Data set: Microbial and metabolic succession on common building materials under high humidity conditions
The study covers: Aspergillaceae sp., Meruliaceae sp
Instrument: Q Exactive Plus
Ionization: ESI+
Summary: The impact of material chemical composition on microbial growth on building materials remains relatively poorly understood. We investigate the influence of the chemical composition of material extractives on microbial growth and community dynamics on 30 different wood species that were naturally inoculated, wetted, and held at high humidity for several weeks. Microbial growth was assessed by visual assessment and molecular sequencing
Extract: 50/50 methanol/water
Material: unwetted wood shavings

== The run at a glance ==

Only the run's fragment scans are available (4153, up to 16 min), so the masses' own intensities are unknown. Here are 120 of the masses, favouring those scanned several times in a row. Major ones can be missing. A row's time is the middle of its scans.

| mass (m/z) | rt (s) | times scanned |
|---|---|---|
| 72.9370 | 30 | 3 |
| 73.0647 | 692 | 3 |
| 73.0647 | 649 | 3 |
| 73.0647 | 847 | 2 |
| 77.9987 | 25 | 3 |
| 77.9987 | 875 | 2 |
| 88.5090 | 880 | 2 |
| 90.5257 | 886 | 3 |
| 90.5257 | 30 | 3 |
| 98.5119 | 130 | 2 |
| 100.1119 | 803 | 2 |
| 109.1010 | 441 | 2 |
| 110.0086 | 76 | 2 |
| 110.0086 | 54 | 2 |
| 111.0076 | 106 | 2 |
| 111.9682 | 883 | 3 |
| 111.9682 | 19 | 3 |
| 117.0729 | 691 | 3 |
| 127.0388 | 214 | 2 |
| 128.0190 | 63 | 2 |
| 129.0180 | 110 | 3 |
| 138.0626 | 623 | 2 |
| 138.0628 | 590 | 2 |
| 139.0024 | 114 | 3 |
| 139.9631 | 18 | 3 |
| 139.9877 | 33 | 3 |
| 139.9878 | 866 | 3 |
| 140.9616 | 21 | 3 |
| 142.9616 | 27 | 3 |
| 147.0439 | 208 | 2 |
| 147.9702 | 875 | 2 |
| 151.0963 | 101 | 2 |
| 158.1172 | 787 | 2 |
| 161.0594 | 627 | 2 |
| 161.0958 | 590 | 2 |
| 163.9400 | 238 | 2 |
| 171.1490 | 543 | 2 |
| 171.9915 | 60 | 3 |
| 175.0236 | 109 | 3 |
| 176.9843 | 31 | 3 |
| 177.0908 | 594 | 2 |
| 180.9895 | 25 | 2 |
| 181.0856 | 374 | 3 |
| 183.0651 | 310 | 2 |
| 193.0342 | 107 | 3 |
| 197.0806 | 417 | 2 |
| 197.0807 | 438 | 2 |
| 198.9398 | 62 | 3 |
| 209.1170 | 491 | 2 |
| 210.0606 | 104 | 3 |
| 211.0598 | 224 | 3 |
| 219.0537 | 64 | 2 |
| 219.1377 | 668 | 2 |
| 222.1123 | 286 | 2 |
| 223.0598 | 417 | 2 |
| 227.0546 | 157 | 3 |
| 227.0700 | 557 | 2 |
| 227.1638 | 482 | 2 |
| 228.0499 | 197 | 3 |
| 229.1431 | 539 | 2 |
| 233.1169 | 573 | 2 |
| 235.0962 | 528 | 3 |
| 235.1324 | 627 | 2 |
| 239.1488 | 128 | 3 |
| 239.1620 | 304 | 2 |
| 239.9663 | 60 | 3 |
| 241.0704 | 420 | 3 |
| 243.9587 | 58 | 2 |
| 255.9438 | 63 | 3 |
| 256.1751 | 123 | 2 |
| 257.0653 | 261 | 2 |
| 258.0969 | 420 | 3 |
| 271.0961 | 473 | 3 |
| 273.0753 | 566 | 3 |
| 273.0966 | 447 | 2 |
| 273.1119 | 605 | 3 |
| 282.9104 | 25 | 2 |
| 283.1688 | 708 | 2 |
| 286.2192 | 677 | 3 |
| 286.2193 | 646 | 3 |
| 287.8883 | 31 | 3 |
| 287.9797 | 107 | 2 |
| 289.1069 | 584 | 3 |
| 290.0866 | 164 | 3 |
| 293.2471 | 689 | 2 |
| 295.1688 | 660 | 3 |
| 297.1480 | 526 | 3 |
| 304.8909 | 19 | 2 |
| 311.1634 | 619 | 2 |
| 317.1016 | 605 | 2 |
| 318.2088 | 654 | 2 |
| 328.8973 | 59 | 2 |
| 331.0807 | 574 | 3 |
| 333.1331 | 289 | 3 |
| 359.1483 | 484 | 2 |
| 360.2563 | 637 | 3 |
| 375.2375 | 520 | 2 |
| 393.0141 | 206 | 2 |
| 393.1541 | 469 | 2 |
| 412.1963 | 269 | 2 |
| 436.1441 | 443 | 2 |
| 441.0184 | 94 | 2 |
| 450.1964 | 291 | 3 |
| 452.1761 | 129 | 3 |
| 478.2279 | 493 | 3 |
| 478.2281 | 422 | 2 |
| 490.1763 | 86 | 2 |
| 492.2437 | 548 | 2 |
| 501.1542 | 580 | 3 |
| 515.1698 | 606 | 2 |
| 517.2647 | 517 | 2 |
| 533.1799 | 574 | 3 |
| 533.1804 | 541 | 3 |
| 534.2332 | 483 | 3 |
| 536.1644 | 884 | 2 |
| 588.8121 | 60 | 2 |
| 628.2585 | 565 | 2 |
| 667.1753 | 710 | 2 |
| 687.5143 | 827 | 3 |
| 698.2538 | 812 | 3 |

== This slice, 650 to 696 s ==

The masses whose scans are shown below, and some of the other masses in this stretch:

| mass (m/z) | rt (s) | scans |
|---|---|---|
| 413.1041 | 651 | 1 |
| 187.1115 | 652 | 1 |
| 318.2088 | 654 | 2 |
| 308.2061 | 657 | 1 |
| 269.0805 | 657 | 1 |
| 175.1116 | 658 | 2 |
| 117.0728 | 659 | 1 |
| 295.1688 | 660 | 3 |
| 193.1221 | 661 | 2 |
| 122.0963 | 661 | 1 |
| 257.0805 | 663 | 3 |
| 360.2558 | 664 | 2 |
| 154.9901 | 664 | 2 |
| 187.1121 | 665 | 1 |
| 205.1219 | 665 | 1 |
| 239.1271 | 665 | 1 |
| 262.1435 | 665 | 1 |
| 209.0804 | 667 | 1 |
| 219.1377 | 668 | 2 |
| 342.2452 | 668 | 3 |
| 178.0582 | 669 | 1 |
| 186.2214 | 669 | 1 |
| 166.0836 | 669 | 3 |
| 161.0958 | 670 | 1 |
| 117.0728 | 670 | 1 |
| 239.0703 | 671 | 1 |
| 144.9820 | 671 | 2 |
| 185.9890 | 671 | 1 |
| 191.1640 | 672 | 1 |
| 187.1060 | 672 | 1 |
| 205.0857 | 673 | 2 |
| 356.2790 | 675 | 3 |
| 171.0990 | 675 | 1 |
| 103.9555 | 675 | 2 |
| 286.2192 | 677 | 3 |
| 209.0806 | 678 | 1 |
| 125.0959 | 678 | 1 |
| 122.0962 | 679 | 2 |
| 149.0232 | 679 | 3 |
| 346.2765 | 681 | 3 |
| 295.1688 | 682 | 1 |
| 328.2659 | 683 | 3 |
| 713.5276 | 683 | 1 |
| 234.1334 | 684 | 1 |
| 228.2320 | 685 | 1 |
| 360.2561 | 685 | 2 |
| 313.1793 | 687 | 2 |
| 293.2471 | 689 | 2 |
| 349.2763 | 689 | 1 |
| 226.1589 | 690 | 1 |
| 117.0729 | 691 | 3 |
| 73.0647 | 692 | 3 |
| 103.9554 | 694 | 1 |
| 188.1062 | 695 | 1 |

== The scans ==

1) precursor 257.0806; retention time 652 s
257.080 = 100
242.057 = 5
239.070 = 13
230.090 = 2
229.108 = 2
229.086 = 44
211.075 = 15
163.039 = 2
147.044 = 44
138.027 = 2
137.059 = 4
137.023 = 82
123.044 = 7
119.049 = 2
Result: Likely formula C15H12O4 ([M+H]+, ion C15H13O4+). Estimated probability 0.85.
Assigned peaks: 257.080 = precursor; 239.070 = C15H11O3+ loss of H2O; 229.086 = C14H13O3+ loss of CO; 211.075 = C14H11O2+ loss of CH2O2; 147.044 = C9H7O2+ loss of C6H6O2; 137.059 = C8H9O2+ loss of C7H4O2; 137.023 = C7H5O3+ loss of C8H8O; 123.044 = C7H7O2+ loss of C8H6O2
Chance of each structure for C15H12O4 [M+H]+: isoliquiritigenin, O=C(C=Cc1ccc(O)cc1)c1ccc(O)cc1O, p=0.24; Liquiritigenin, O=C1CC(c2ccc(O)cc2)Oc2cc(O)ccc21, p=0.11; O=C1C(=C2C=CC(O)=CC2)COc2cc(O)ccc21, p=0.08; 2-Dehydro-O-desmethylangolensin, C=C(C(=O)c1ccc(O)cc1O)c1ccc(O)cc1, p=0.04; none of these, p=0.53

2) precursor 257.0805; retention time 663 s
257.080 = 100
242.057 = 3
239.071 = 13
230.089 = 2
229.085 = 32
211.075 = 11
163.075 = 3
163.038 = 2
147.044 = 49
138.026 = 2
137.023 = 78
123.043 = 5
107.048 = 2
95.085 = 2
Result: Likely formula C15H12O4 ([M+H]+, ion C15H13O4+). Estimated probability 0.85.
Assigned peaks: 257.080 = precursor; 229.085 = C14H13O3+ loss of CO; 211.075 = C14H11O2+ loss of CH2O2; 147.044 = C9H7O2+ loss of C6H6O2; 137.023 = C7H5O3+ loss of C8H8O; 123.043 = C7H7O2+ loss of C8H6O2
Chance of each structure for C15H12O4 [M+H]+: isoliquiritigenin, O=C(C=Cc1ccc(O)cc1)c1ccc(O)cc1O, p=0.25; Liquiritigenin, O=C1CC(c2ccc(O)cc2)Oc2cc(O)ccc21, p=0.11; O=C1C(=C2C=CC(O)=CC2)COc2cc(O)ccc21, p=0.08; 2-Dehydro-O-desmethylangolensin, C=C(C(=O)c1ccc(O)cc1O)c1ccc(O)cc1, p=0.04; none of these, p=0.52

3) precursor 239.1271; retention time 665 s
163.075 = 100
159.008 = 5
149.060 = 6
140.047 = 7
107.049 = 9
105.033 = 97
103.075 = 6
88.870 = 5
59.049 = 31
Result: Likely formula C13H18O4 ([M+H]+, ion C13H19O4+). Estimated probability 0.98.
Assigned peaks: 163.075 = C10H11O2+ loss of C3H8O2; 149.060 = C9H9O2+ loss of C4H10O2; 107.049 = C7H7O+ loss of C6H12O3; 105.033 = C7H5O+ loss of C6H14O3; 103.075 = C5H11O2+ loss of C8H8O2; 59.049 = C3H7O+ loss of C10H12O3
Chance of each structure for C13H18O4 [M+H]+: 2-[2-(2-methoxyethoxy)ethoxy]-1-phenylethanone, COCCOCCOCC(=O)c1ccccc1, p=0.14; 1-(2-hydroxypropoxy)propan-2-yl benzoate, CC(O)COCC(C)OC(=O)c1ccccc1, p=0.09; none of these, p=0.77

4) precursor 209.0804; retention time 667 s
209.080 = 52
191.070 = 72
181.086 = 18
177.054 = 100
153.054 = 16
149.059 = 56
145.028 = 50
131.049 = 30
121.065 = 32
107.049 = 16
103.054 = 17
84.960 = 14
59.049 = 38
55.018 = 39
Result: [M+H]+ of C11H12O4. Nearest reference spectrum Sinapaldehyde, COc1cc(C=CC=O)cc(OC)c1O; the fit is partial, so an isomer is as likely.
Assigned peaks: 209.080 = precursor; 191.070 = C11H11O3+ loss of H2O; 177.054 = C10H9O3+ loss of CH4O; 153.054 = C8H9O3+ loss of C3H4O; 149.059 = C9H9O2+ loss of C2H4O2; 145.028 = C9H5O2+; 131.049 = C9H7O+ loss of C2H6O3; 121.065 = C8H9O+ loss of C3H4O3; 107.049 = C7H7O+ loss of C4H6O3; 103.054 = C8H7+ loss of C3H6O4; 55.018 = C3H3O+ loss of C8H10O3

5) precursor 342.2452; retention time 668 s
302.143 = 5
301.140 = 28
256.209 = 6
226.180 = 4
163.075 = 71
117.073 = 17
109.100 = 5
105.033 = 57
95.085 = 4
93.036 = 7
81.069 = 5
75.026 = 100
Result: Formula candidates: C19H36NO2S+, score 0.79. Top candidate: [M+H]+ of C19H35NO2S. Under C19H36NO2S+: assigned ions: 256.209 C15H30NS+, 226.180 C13H24NO2+, 163.075 C10H11O2+, 117.073 C6H13S+, 109.100 C8H13+, 105.033 C7H5O+, 93.036 C3H9OS+, 75.026 C3H7S+. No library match.

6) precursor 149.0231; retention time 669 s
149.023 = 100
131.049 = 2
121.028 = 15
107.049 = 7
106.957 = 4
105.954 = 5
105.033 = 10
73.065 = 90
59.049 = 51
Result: The ion is C8H5O3+. This scan alone may not settle the call.

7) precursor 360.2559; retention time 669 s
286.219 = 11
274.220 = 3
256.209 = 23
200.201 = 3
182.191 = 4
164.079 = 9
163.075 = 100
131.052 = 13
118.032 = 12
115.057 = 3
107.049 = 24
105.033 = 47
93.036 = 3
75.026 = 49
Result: Formula candidates: C19H38NO3S+, score 0.84. Top candidate: [M+H]+ of C19H37NO3S. Under C19H38NO3S+: assigned ions: 286.219 C16H32NOS+, 256.209 C15H30NS+, 163.075 C10H11O2+, 131.052 C6H11OS+, 118.032 C4H8NOS+, 107.049 C7H7O+, 105.033 C7H5O+, 75.026 C3H7S+. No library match.

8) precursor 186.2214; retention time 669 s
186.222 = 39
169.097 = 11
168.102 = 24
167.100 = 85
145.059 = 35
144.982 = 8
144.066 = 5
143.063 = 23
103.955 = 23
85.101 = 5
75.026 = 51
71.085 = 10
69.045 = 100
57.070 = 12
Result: Tentative composition C12H28N+. The call may need more than this one scan. Some main peaks are unassigned, so the spectrum may be mixed.

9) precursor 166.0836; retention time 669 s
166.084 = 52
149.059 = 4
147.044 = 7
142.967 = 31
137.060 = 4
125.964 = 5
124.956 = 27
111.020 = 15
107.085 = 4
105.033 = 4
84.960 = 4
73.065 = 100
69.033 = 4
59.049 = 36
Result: Likely formula C7H13NO2 ([M+Na]+, ion C7H13NNaO2+). This ion alone may not settle the call. Estimated probability 0.79.
Assigned peaks: 166.084 = precursor; 73.065 = C4H9O+ loss of C3H4NNaO; 59.049 = C3H7O+ loss of C4H6NNaO

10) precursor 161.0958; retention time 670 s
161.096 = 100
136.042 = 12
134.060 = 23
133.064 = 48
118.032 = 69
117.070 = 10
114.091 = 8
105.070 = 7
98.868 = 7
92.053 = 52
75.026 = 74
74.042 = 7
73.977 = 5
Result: Tentative composition C11H13O+. May be an in-source fragment.

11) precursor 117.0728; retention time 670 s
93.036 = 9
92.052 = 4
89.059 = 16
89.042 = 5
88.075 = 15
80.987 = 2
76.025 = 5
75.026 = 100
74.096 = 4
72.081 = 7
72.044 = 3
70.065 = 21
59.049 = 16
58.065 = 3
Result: Neutral losses: C3H6 to 75.026. No formula scored well. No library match.

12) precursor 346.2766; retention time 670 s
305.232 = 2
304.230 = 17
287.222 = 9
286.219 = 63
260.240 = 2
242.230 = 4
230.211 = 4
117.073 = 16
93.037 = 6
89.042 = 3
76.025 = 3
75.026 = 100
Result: Neutral losses: C3H6 to 304.230. Formula candidates: C19H40NO2S+, score 0.68. Top candidate: [M+H]+ of C19H39NO2S. Under C19H40NO2S+: fragments: 304.230 C16H34NO2S+, 286.219 C16H32NOS+, 117.073 C6H13S+, 93.037 C3H9OS+, 75.026 C3H7S+. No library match.

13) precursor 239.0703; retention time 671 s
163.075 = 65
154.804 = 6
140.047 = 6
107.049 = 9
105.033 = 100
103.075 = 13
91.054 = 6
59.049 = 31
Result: The ion is C15H11O3+.

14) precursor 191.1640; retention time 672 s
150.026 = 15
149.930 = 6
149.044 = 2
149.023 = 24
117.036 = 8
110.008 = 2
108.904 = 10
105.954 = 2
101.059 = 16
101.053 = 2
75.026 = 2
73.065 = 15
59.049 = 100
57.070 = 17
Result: Likely formula C10H22O3 ([M+H]+, ion C10H23O3+). Estimated probability 0.97. Likely class: Organooxygen compounds.
Assigned peaks: 101.059 = C5H9O2+; 73.065 = C4H9O+ loss of C6H14O2; 59.049 = C3H7O+ loss of C7H16O2; 57.070 = C4H9+ loss of C6H14O3
Chance of each structure for C10H22O3 [M+H]+: 1-(1-butoxypropan-2-yloxy)propan-2-ol, CCCCOCC(C)OCC(C)O, p=0.17; 3-(3-butoxypropoxy)propan-1-ol, CCCCOCCCOCCCO (in silico), p=0.03; none of these, p=0.80

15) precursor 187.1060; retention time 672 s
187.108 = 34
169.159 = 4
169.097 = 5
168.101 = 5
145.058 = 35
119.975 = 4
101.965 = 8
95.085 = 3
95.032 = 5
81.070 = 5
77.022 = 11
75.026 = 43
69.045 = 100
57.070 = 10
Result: Neutral losses: C3H6 to 145.058. Small ions: 69.045 C3H5N2+, 57.070 C4H9+. No formula scored well. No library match.

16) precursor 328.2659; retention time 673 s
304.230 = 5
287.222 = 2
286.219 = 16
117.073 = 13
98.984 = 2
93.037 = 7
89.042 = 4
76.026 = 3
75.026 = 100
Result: Neutral losses: C3H6 to 286.219. Formula candidates: C19H38NOS+, score 0.52. Top candidate: [M+H]+ of C19H37NOS. Under C19H38NOS+: fragments: 286.219 C16H32NOS+, 117.073 C6H13S+, 93.037 C3H9OS+, 75.026 C3H7S+. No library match.

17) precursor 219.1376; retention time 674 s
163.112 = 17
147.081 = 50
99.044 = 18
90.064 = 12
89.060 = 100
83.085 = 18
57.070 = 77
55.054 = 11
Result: The ion is C14H19O2+. Estimated probability 0.98.
Assigned peaks: 163.112 = C11H15O+ loss of C3H4O; 147.081 = C10H11O+ loss of C4H8O; 99.044 = C5H7O2+ loss of C9H12; 83.085 = C6H11+ loss of C8H8O2; 57.070 = C4H9+ loss of C10H10O2; 55.054 = C4H7+ loss of C10H12O2

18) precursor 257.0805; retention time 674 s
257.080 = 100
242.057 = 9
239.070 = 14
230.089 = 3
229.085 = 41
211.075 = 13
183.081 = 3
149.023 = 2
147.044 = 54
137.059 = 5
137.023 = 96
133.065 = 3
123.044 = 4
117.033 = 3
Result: Likely formula C15H12O4 ([M+H]+, ion C15H13O4+). Estimated probability 0.85.
Assigned peaks: 257.080 = precursor; 239.070 = C15H11O3+ loss of H2O; 229.085 = C14H13O3+ loss of CO; 211.075 = C14H11O2+ loss of CH2O2; 147.044 = C9H7O2+ loss of C6H6O2; 137.059 = C8H9O2+ loss of C7H4O2; 137.023 = C7H5O3+ loss of C8H8O
Chance of each structure for C15H12O4 [M+H]+: isoliquiritigenin, O=C(C=Cc1ccc(O)cc1)c1ccc(O)cc1O, p=0.24; Liquiritigenin, O=C1CC(c2ccc(O)cc2)Oc2cc(O)ccc21, p=0.11; O=C1C(=C2C=CC(O)=CC2)COc2cc(O)ccc21, p=0.08; 2-Dehydro-O-desmethylangolensin, C=C(C(=O)c1ccc(O)cc1O)c1ccc(O)cc1, p=0.04; none of these, p=0.53

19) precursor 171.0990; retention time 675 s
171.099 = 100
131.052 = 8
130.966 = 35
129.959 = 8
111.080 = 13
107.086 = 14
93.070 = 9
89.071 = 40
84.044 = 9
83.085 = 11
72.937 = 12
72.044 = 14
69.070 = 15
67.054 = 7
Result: The ion is C7H16NaO3+. This ion alone may not settle the call.

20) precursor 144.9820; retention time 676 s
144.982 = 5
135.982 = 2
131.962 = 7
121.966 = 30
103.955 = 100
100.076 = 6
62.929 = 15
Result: Reads as inorganic or metal-containing ion. Estimated probability 0.80.

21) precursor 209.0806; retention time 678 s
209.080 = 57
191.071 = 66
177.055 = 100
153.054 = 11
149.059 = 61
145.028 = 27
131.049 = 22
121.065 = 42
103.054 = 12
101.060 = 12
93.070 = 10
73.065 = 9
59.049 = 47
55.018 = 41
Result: The ion is C11H13O4+. Estimated probability 1.00.
Assigned peaks: 209.080 = precursor; 191.071 = C11H11O3+ loss of H2O; 177.055 = C10H9O3+ loss of CH4O; 153.054 = C8H9O3+ loss of C3H4O; 149.059 = C9H9O2+ loss of C2H4O2; 145.028 = C9H5O2+; 131.049 = C9H7O+ loss of C2H6O3; 121.065 = C8H9O+ loss of C3H4O3; 103.054 = C8H7+ loss of C3H6O4; 101.060 = C5H9O2+ loss of C6H4O2; 93.070 = C7H9+ loss of C4H4O4; 73.065 = C4H9O+ loss of C7H4O3; 59.049 = C3H7O+ loss of C8H6O3; 55.018 = C3H3O+ loss of C8H10O3
Chance of each structure for C11H12O4 [M+H]+: Sinapaldehyde, COc1cc(C=CC=O)cc(OC)c1O, p=0.19; Methyl ferulate, COC(=O)C=Cc1ccc(O)c(OC)c1, p=0.06; none of these, p=0.75

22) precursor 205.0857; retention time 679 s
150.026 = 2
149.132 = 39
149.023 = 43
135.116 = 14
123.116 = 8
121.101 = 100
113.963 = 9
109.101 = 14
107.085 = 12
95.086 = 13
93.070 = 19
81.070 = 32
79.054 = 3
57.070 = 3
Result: [M+H-H2O]+ of C12H14O4; best candidate, uncertain: Monobutyl phthalate, CCCCOC(=O)c1ccccc1C(=O)O. Estimated probability 0.54.
Assigned peaks: 149.023 = C8H5O3+ loss of C4H8; 121.101 = C9H13+ loss of C3O3; 107.085 = C8H11+ loss of C4H2O3; 93.070 = C7H9+ loss of C5H4O3; 81.070 = C6H9+ loss of C6H4O3
Chance of each structure for C12H14O4 [M+H-H2O]+: Monobutyl phthalate, CCCCOC(=O)c1ccccc1C(=O)O, p=0.54; none of these, p=0.46

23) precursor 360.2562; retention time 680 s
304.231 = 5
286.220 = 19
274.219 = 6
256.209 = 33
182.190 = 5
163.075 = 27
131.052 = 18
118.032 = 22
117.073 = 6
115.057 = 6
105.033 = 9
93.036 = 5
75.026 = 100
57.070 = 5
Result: Formula C19H37NO3S ([M+H]+), rings plus double bonds: 2. No structure assigned.
Assigned peaks: 304.231 = C16H34NO2S+ loss of C3H4O; 286.220 = C16H32NOS+ loss of C3H6O2; 274.219 = C15H32NOS+ loss of C4H6O2; 256.209 = C15H30NS+ loss of C4H8O3; 182.190 = C12H24N+ loss of C7H14O3S; 163.075 = C10H11O2+; 131.052 = C6H11OS+; 118.032 = C4H8NOS+; 117.073 = C6H13S+; 115.057 = C6H11S+; 105.033 = C7H5O+; 93.036 = C3H9OS+; 75.026 = C3H7S+; 57.070 = C4H9+

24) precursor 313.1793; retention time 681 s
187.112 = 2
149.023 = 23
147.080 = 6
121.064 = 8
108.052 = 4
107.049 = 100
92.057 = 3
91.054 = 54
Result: Tentative composition C20H25O3+. Estimated probability 0.85.
Assigned peaks: 149.023 = C8H5O3+ loss of C12H20; 147.080 = C10H11O+ loss of C10H14O2; 121.064 = C8H9O+ loss of C12H16O2; 107.049 = C7H7O+; 91.054 = C7H7+

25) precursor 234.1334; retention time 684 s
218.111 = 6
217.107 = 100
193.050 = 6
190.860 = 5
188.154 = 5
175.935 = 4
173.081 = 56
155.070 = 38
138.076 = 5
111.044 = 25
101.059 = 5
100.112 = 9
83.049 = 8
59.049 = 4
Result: The ion is C10H20NO5+. Estimated probability 1.00.
Assigned peaks: 217.107 = C10H17O5+ loss of NH3; 173.081 = C8H13O4+ loss of C2H7NO; 155.070 = C8H11O3+; 111.044 = C6H7O2+; 101.059 = C5H9O2+ loss of C5H11NO3; 83.049 = C5H7O+ loss of C5H13NO4; 59.049 = C3H7O+ loss of C7H13NO4

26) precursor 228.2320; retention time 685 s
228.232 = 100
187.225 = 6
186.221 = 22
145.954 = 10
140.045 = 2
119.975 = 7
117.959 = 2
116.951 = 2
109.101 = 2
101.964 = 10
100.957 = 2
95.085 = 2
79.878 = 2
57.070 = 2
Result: Likely formula C14H29NO ([M+H]+, ion C14H30NO+).

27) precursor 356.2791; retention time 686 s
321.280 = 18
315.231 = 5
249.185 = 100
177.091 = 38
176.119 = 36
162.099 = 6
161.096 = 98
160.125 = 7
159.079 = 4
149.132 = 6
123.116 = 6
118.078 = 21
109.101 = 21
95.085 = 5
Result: Tentative composition C20H38NO4+. Estimated probability 0.78.
Assigned peaks: 177.091 = C11H13O2+; 176.119 = C12H16O+•; 161.096 = C11H13O+; 159.079 = C11H11O+; 149.132 = C11H17+; 123.116 = C9H15+; 118.078 = C9H10+•; 109.101 = C8H13+; 95.085 = C7H11+

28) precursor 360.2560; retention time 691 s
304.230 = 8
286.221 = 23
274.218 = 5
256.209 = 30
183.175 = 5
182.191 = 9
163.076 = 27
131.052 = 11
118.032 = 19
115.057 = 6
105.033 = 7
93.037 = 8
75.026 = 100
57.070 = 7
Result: Best formula C19H37NO3S as [M+H]+; not identified further.
Assigned peaks: 304.230 = C16H34NO2S+ loss of C3H4O; 286.221 = C16H32NOS+ loss of C3H6O2; 274.218 = C15H32NOS+ loss of C4H6O2; 256.209 = C15H30NS+ loss of C4H8O3; 182.191 = C12H24N+ loss of C7H14O3S; 163.076 = C10H11O2+; 131.052 = C6H11OS+; 118.032 = C4H8NOS+; 115.057 = C6H11S+; 105.033 = C7H5O+; 93.037 = C3H9OS+; 75.026 = C3H7S+; 57.070 = C4H9+

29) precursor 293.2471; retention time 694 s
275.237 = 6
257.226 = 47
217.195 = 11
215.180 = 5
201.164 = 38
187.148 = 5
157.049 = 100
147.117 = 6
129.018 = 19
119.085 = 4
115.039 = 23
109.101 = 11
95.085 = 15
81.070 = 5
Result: Likely formula C19H32O2 ([M+H]+, ion C19H33O2+). Some main peaks are unassigned, so the spectrum may be mixed.

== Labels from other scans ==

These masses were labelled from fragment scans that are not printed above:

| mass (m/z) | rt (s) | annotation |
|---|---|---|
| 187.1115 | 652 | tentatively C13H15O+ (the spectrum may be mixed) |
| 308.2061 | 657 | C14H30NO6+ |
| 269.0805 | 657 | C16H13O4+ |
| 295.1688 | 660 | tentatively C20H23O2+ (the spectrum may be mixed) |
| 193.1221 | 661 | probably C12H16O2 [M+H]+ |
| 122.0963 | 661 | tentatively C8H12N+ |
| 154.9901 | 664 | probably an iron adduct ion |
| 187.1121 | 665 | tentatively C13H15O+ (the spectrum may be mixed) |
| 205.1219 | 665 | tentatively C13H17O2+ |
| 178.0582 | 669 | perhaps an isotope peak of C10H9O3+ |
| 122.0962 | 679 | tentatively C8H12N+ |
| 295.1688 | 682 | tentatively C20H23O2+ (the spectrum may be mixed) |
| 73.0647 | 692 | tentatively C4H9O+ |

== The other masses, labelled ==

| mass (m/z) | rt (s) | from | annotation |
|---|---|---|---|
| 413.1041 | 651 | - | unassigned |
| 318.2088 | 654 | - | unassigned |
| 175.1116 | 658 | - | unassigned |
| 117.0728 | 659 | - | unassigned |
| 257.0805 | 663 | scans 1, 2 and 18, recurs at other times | probably C15H12O4 [M+H]+ (perhaps background, or a peak's tail) |
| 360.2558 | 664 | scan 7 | unassigned |
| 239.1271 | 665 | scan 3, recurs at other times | probably C13H18O4 [M+H]+ (perhaps background, or a peak's tail) |
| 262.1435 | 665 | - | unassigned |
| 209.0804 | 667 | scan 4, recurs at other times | tentatively Sinapaldehyde or an isomer, C11H12O4 [M+H]+ (perhaps background, or a peak's tail) |
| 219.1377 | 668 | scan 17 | C14H19O2+ |
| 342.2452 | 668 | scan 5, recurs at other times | unassigned (perhaps background, or a peak's tail) |
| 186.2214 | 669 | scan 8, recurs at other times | tentatively C12H28N+ (the spectrum may be mixed) (perhaps background, or a peak's tail) |
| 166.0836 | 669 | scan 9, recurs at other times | probably C7H13NO2 [M+Na]+ (perhaps background, or a peak's tail) |
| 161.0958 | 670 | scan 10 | tentatively C11H13O+ |
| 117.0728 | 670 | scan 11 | unassigned |
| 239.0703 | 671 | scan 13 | probably C15H11O3+ |
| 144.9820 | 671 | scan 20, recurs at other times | probably an inorganic or metal-containing ion (perhaps background, or a peak's tail) |
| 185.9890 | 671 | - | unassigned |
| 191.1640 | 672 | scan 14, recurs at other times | probably C10H22O3 [M+H]+ (perhaps background, or a peak's tail) |
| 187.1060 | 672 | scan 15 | unassigned |
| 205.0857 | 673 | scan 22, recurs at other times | tentatively Monobutyl phthalate, C12H14O4 [M+H-H2O]+, usually a lab contaminant (perhaps background, or a peak's tail) |
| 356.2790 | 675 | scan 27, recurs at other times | tentatively C20H38NO4+ (perhaps background, or a peak's tail) |
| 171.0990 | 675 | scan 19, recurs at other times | probably C7H16NaO3+ (perhaps background, or a peak's tail) |
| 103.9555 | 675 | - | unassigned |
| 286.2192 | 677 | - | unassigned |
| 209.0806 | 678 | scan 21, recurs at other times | C11H13O4+ (perhaps background, or a peak's tail) |
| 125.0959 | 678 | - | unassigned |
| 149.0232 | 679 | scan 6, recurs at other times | probably C8H5O3+ (perhaps background, or a peak's tail) |
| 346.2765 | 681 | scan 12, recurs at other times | unassigned (perhaps background, or a peak's tail) |
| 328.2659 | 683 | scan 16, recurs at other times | unassigned (perhaps background, or a peak's tail) |
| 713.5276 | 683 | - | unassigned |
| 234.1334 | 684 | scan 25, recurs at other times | C10H20NO5+ (perhaps background, or a peak's tail) |
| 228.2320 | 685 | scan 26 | probably C14H29NO [M+H]+ |
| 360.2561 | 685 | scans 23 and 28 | probably C19H37NO3S [M+H]+ |
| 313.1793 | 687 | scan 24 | tentatively C20H25O3+ |
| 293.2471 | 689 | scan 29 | probably C19H32O2 [M+H]+ (the spectrum may be mixed) |
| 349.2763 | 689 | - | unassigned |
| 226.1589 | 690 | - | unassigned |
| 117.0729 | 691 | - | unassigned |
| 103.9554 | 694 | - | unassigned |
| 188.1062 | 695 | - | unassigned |